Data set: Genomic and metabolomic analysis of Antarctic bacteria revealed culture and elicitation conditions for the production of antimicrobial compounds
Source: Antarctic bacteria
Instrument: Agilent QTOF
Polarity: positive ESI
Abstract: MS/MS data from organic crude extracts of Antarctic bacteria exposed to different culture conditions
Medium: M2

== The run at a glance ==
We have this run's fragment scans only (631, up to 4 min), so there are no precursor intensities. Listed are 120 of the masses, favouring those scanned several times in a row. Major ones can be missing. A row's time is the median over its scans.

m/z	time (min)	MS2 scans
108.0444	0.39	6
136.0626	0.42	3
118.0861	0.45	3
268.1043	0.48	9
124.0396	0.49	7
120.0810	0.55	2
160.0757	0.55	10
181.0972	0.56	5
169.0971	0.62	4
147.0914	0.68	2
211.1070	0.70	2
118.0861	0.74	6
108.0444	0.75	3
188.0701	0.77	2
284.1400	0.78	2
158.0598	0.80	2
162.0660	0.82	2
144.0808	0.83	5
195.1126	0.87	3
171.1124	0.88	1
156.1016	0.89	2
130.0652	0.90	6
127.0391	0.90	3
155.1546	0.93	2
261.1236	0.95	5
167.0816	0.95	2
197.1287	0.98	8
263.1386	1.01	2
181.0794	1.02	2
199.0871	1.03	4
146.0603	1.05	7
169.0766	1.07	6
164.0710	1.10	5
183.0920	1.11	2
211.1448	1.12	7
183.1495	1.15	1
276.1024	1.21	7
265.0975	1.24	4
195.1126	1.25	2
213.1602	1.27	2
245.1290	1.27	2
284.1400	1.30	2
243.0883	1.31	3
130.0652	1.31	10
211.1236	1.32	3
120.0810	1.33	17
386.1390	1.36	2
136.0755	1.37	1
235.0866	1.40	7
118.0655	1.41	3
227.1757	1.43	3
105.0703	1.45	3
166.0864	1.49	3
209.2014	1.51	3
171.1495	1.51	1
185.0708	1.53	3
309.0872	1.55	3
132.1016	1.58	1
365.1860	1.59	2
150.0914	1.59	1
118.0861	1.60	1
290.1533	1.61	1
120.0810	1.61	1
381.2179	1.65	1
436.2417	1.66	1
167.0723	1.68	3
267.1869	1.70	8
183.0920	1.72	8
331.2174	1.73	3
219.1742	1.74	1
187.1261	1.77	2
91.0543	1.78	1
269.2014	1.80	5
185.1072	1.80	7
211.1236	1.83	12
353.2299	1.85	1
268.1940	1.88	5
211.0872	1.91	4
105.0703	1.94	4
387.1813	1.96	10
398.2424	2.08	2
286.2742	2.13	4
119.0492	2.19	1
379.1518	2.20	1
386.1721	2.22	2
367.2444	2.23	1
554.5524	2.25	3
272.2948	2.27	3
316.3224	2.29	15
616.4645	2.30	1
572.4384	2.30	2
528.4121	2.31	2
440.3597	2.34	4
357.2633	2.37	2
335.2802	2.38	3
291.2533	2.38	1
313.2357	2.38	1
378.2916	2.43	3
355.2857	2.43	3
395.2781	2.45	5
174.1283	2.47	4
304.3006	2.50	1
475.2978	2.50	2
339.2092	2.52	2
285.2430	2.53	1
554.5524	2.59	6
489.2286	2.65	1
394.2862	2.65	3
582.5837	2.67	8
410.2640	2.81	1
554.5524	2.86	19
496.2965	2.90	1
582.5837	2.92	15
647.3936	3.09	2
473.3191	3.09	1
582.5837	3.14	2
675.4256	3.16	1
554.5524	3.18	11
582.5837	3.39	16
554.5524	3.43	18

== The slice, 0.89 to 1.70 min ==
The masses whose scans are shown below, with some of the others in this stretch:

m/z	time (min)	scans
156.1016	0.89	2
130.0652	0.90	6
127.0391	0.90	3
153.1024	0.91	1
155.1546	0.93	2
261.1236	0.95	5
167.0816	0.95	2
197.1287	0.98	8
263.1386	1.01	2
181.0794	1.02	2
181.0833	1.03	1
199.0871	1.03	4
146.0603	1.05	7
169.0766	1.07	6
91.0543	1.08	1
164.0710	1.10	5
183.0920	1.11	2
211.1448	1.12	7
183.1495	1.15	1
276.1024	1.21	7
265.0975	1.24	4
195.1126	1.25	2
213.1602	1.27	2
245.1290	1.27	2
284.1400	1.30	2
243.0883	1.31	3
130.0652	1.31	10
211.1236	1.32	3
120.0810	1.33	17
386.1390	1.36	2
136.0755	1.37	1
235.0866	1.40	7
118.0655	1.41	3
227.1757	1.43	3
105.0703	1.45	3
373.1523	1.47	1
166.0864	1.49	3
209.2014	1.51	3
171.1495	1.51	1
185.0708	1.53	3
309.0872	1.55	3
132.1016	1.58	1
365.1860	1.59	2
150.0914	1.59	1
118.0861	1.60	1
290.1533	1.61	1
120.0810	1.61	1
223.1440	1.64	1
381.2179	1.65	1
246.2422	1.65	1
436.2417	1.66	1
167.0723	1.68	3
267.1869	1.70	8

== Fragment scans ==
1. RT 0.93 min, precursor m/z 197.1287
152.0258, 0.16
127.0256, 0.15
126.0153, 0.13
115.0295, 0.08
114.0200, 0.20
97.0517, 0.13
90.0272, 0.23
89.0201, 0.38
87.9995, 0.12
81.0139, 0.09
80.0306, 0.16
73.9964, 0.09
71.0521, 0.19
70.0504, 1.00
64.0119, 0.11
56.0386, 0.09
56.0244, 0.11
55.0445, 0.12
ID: Best ion formula, uncertain: C10H17N2O2+. A better scan would help confirm this. Some main peaks are unassigned, so the spectrum may be mixed.

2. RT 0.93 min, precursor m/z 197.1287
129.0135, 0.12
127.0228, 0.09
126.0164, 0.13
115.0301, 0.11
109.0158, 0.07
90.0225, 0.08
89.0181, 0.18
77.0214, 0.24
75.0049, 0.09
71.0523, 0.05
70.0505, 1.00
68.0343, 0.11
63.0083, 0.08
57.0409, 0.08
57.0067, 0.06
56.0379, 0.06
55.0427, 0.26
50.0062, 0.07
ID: Best ion formula, uncertain: C10H17N2O2+. A better scan would help confirm this. Some main peaks are unassigned, so the spectrum may be mixed.

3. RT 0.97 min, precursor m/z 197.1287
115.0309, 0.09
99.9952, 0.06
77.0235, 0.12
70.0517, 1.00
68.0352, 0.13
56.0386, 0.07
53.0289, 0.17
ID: Best ion formula, uncertain: C10H17N2O2+. (p = 0.85). Class: Carboxylic acids and derivatives. A better scan would help confirm this.
Candidates for C10H16N2O2 [M+H]+, with the chance of each:
2-(pyrrolidine-1-carbonyl)pyrrolidine-1-carbaldehyde, O=CN1CCCC1C(=O)N1CCCC1, p=13%
other, p=87%

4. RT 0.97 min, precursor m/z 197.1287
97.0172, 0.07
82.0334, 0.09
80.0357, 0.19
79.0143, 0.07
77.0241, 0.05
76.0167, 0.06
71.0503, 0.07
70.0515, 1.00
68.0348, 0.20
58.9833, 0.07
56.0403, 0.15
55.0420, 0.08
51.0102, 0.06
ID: Best ion formula, uncertain: C10H17N2O2+. (p = 0.83). Class: Carboxylic acids and derivatives. A better scan would help confirm this.
Candidates for C10H16N2O2 [M+H]+, with the chance of each:
2-(pyrrolidine-1-carbonyl)pyrrolidine-1-carbaldehyde, O=CN1CCCC1C(=O)N1CCCC1, p=12%
other, p=88%
Peaks:
71.0503 C4H7O+ (loss of C6H10N2O)

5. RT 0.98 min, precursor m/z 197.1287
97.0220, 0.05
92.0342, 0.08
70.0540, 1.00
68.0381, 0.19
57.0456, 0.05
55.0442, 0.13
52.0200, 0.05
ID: Best ion formula, uncertain: C10H17N2O2+. (p = 0.83). Class: Carboxylic acids and derivatives. A better scan would help confirm this.
Candidates for C10H16N2O2 [M+H]+, with the chance of each:
2-(pyrrolidine-1-carbonyl)pyrrolidine-1-carbaldehyde, O=CN1CCCC1C(=O)N1CCCC1, p=12%
other, p=88%
Peaks:
57.0456 C2H5N2+ (loss of C8H12O2)

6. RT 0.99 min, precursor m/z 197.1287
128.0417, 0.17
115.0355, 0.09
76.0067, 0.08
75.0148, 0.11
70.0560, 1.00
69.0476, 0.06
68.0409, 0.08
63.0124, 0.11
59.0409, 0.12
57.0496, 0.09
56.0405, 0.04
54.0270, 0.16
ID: Best ion formula, uncertain: C10H17N2O2+. A better scan would help confirm this. Some main peaks are unassigned, so the spectrum may be mixed.

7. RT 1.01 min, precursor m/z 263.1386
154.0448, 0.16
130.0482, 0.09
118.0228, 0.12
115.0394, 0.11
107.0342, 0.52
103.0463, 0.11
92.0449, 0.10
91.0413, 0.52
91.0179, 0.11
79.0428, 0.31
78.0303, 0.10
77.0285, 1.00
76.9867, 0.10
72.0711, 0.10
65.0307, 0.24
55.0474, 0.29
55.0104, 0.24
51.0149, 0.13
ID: Ion formula C14H19N2O3+; adduct and structure open. A better scan would help confirm this. Some main peaks are unassigned, so the spectrum may be mixed.

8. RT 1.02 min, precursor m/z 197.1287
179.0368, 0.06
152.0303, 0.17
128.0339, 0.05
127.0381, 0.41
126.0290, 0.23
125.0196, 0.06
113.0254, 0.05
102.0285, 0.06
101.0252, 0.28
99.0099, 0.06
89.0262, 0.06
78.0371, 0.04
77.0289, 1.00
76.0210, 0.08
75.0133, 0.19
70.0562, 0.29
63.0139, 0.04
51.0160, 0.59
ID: Best ion formula, uncertain: C10H17N2O2+. A better scan would help confirm this. Some main peaks are unassigned, so the spectrum may be mixed.

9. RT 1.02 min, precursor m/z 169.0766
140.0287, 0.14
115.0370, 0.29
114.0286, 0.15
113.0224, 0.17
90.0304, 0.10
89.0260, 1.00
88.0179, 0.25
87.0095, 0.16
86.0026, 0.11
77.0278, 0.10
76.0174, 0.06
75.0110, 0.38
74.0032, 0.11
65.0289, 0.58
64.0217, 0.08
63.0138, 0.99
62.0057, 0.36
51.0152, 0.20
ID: Ion formula C11H9N2+; adduct and structure open. A better scan would help confirm this. Some main peaks are unassigned, so the spectrum may be mixed.

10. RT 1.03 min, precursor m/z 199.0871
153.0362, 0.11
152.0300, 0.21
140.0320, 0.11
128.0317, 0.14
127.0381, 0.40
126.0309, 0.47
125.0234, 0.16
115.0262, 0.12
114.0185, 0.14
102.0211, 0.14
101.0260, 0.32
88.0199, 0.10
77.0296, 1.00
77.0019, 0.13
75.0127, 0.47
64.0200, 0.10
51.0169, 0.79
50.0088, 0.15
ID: Ion formula C12H11N2O+; adduct and structure open. A better scan would help confirm this. Some main peaks are unassigned, so the spectrum may be mixed.

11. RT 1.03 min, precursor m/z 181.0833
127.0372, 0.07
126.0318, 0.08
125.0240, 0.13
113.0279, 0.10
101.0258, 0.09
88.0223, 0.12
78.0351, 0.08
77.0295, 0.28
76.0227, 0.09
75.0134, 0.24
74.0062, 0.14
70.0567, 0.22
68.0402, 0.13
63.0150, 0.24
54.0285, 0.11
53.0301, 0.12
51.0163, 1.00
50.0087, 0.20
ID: Best ion formula, uncertain: C10H13O3+. A better scan would help confirm this. Some main peaks are unassigned, so the spectrum may be mixed.

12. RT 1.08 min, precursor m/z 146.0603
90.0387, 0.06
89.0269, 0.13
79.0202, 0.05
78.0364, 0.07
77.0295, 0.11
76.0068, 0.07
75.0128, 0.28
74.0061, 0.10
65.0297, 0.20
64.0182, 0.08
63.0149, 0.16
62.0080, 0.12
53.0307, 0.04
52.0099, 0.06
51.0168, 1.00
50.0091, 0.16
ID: Ion formula C9H8NO+; adduct and structure open. Some main peaks are unassigned, so the spectrum may be mixed.

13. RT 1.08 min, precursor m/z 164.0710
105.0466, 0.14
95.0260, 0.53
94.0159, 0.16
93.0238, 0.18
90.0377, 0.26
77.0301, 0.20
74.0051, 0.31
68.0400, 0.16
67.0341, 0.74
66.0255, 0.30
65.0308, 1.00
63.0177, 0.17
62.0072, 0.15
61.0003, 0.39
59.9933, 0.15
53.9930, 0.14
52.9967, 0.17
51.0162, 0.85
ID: Best ion formula, uncertain: C9H10NO2+. A better scan would help confirm this. Some main peaks are unassigned, so the spectrum may be mixed.

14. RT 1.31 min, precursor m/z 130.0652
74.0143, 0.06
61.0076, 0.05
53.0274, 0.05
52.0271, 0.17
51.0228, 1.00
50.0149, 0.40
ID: [M+H]+ of Quinoline (C9H7N); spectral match. c1ccc2ncccc2c1. (Organoheterocyclic compounds / Quinolines and derivatives).
Peaks:
51.0228 C4H3+ (loss of C5H5N)

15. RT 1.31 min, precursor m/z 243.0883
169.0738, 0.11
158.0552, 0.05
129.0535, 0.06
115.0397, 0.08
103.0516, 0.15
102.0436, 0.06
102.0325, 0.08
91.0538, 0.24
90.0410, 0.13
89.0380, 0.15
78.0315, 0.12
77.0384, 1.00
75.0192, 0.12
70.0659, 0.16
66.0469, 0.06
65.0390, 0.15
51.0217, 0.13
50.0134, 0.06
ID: [M+H]+ of C12H10N4O2: lumichrome, Cc1cc2nc3[nH]c(=O)[nH]c(=O)c3nc2cc1C. (p = 0.92). Class: Pteridines and derivatives.
Candidates for C12H10N4O2 [M+H]+, with the chance of each:
lumichrome, Cc1cc2nc3[nH]c(=O)[nH]c(=O)c3nc2cc1C, p=92%
other, p=8%
Peaks:
51.0217 C4H3+ (loss of C8H8N4O2)
65.0390 C5H5+ (loss of C7H6N4O2)
77.0384 C6H5+ phenyl
89.0380 C7H5+ (loss of C5H6N4O2)
91.0538 C7H7+ (loss of C5H4N4O2)
102.0325 C7H4N+ (loss of C5H7N3O2)
169.0738 C11H9N2+ (loss of CH2N2O2)

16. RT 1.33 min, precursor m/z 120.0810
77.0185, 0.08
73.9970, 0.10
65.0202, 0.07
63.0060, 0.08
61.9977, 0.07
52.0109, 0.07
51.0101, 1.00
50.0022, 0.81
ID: Ion formula C8H10N+; adduct and structure open. (p = 0.99).
Peaks:
50.0022 C3N+ (loss of C5H10)

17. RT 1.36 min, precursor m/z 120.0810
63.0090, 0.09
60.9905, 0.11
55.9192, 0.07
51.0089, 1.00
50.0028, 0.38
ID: Ion formula C8H10N+; adduct and structure open. (p = 0.99).
Peaks:
50.0028 C3N+ (loss of C5H10)

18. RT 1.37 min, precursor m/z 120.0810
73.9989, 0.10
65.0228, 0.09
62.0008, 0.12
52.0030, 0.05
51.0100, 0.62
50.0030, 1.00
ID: Ion formula C8H10N+; adduct and structure open. (p = 0.99).
Peaks:
50.0030 C3N+ (loss of C5H10)
62.0008 C4N+ (loss of C4H10)

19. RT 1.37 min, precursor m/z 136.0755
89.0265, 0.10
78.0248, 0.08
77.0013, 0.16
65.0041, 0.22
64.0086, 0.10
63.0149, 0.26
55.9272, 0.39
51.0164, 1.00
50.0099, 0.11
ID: Ion formula C8H10NO+; adduct and structure open. A better scan would help confirm this. Some main peaks are unassigned, so the spectrum may be mixed.

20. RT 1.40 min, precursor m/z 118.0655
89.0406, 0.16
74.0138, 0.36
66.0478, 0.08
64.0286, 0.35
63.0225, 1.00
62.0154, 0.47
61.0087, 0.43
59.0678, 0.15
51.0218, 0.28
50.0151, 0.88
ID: Ion formula C8H8N+; adduct and structure open. (p = 1.00). Class: Indoles and derivatives.
Peaks:
51.0218 C4H3+ (loss of C4H5N)
63.0225 C5H3+ (loss of C3H5N)

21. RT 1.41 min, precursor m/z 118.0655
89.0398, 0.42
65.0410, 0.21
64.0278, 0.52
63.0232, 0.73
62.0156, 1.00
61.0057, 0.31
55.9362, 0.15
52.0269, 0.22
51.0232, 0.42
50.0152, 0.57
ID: Ion formula C8H8N+; adduct and structure open. (p = 1.00). Class: Indoles and derivatives.
Peaks:
51.0232 C4H3+ (loss of C4H5N)
63.0232 C5H3+ (loss of C3H5N)
89.0398 C7H5+ (loss of CH3N)

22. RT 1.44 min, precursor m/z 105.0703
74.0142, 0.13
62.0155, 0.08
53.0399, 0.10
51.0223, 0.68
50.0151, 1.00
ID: Ion formula C8H9+; adduct and structure open. (p = 1.00).
Peaks:
51.0223 C4H3+ (loss of C4H6)
53.0399 C4H5+ (loss of C4H4)

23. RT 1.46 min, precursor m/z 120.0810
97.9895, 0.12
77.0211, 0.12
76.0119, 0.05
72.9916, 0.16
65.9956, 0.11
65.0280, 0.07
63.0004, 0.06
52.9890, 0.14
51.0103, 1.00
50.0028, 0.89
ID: Ion formula C8H10N+; adduct and structure open. (p = 0.99).
Peaks:
50.0028 C3N+ (loss of C5H10)

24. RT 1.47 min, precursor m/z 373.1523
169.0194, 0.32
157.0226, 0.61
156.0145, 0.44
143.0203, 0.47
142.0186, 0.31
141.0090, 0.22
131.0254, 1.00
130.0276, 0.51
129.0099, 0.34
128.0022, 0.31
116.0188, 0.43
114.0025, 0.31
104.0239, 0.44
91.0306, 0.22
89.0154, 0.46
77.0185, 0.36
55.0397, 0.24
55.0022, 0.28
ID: Formula: undetermined. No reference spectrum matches.

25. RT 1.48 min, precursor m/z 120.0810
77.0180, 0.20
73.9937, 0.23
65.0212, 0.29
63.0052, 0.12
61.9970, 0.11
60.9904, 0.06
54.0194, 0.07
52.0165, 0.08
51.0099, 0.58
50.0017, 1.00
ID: Ion formula C8H10N+; adduct and structure open. (p = 0.99).
Peaks:
50.0017 C3N+ (loss of C5H10)
52.0165 C3H2N+ (loss of C5H8)

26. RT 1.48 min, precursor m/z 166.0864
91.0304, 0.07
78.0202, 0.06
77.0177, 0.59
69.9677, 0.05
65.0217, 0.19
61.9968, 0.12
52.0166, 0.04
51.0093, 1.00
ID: Ion C9H12NO2+, likely [M+H]+ of C9H11NO2; structure open. (p = 0.91).
Candidates for C9H11NO2 [M+H]+, with the chance of each:
4-(Dimethylamino)benzoic acid, CN(C)c1ccc(C(=O)O)cc1, p=17%
Phenylalanine, NC(Cc1ccccc1)C(=O)O, p=11%
Methyl 2-(methylamino)benzoate, CNc1ccccc1C(=O)OC, p=3%
other, p=69%
Peaks:
52.0166 C3H2N+ (loss of C6H10O2)

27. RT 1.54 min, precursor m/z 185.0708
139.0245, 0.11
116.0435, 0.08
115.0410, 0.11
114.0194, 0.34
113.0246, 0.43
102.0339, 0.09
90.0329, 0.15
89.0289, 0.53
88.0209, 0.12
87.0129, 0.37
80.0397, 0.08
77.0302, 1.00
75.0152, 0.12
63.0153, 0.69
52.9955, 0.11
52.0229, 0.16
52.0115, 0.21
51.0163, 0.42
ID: Ion formula C11H9N2O+; adduct and structure open. A better scan would help confirm this. Some main peaks are unassigned, so the spectrum may be mixed.

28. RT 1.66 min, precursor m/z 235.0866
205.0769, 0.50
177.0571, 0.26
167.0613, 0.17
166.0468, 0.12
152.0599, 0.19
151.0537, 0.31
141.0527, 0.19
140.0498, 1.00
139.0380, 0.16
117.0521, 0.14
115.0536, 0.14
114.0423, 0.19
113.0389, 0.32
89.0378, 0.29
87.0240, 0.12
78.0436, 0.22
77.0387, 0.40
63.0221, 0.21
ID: Ion C15H11N2O+, likely [M+H]+ of C15H10N2O; structure open. A better scan would help confirm this. (p = 0.87).
Candidates for C15H10N2O [M+H]+, with the chance of each:
Cc1cc(=O)c2nccc3c4ccccc4n1c23, p=14%
other, p=86%
Peaks:
63.0221 C5H3+ (loss of C10H8N2O)
77.0387 C6H5+ (loss of C9H6N2O)
89.0378 C7H5+ (loss of C8H6N2O)
113.0389 C9H5+ (loss of C6H6N2O)
115.0536 C9H7+ (loss of C6H4N2O)
140.0498 C10H6N+ (loss of C5H5NO)
151.0537 C12H7+ (loss of C3H4N2O)
167.0613 C11H7N2+ (loss of C4H4O)
205.0769 C14H9N2+ (loss of CH2O)

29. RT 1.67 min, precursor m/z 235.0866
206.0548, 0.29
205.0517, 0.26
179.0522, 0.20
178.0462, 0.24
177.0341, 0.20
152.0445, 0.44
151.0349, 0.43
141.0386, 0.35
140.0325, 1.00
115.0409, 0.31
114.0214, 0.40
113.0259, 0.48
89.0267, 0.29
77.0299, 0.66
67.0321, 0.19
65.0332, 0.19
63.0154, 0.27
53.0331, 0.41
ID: Ion formula C15H11N2O+; adduct and structure open. A better scan would help confirm this. Some main peaks are unassigned, so the spectrum may be mixed.

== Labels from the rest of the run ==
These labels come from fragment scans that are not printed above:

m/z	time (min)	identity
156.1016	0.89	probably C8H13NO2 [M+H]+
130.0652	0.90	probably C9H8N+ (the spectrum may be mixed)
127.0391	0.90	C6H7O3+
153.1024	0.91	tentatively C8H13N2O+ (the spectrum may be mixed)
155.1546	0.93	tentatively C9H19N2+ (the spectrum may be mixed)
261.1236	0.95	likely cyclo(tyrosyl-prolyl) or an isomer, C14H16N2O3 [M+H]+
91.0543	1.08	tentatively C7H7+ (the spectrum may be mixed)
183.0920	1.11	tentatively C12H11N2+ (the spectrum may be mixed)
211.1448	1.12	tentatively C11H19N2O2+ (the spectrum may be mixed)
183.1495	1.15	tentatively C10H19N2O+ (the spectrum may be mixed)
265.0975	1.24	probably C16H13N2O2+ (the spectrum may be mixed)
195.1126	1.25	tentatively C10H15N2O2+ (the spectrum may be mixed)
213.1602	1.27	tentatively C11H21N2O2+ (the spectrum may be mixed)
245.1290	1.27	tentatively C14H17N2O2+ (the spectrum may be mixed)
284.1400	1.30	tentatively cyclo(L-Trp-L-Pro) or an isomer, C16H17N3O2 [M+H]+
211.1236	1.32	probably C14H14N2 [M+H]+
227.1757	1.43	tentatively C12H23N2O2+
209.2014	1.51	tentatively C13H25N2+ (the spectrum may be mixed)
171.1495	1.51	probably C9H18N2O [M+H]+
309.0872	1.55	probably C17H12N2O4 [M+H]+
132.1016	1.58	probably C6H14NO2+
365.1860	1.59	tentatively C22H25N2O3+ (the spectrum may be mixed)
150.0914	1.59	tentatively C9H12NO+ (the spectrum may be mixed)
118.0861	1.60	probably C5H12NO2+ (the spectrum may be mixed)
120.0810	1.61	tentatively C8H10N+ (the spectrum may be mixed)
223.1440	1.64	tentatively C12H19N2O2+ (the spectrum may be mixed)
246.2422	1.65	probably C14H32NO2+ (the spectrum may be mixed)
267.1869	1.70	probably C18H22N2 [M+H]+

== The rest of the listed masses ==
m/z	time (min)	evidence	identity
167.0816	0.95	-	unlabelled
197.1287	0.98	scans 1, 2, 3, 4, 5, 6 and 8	tentatively C10H17N2O2+ (the spectrum may be mixed)
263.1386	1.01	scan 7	probably C14H19N2O3+ (the spectrum may be mixed)
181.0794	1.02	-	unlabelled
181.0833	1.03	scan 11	tentatively C10H13O3+ (the spectrum may be mixed)
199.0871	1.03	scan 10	probably C12H11N2O+ (the spectrum may be mixed)
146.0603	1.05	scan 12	probably C9H8NO+ (the spectrum may be mixed)
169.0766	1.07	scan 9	probably C11H9N2+ (the spectrum may be mixed)
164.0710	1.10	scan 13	tentatively C9H10NO2+ (the spectrum may be mixed)
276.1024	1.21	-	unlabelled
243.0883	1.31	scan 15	lumichrome, C12H10N4O2 [M+H]+
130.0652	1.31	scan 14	putatively Quinoline, C9H7N [M+H]+
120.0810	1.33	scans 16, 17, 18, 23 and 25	C8H10N+
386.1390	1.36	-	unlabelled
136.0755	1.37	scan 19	probably C8H10NO+ (the spectrum may be mixed)
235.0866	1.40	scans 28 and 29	probably C15H10N2O [M+H]+
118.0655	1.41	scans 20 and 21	C8H8N+
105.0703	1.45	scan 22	C8H9+
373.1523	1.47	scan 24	unlabelled
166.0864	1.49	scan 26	probably C9H11NO2 [M+H]+
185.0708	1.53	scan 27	probably C11H9N2O+ (the spectrum may be mixed)
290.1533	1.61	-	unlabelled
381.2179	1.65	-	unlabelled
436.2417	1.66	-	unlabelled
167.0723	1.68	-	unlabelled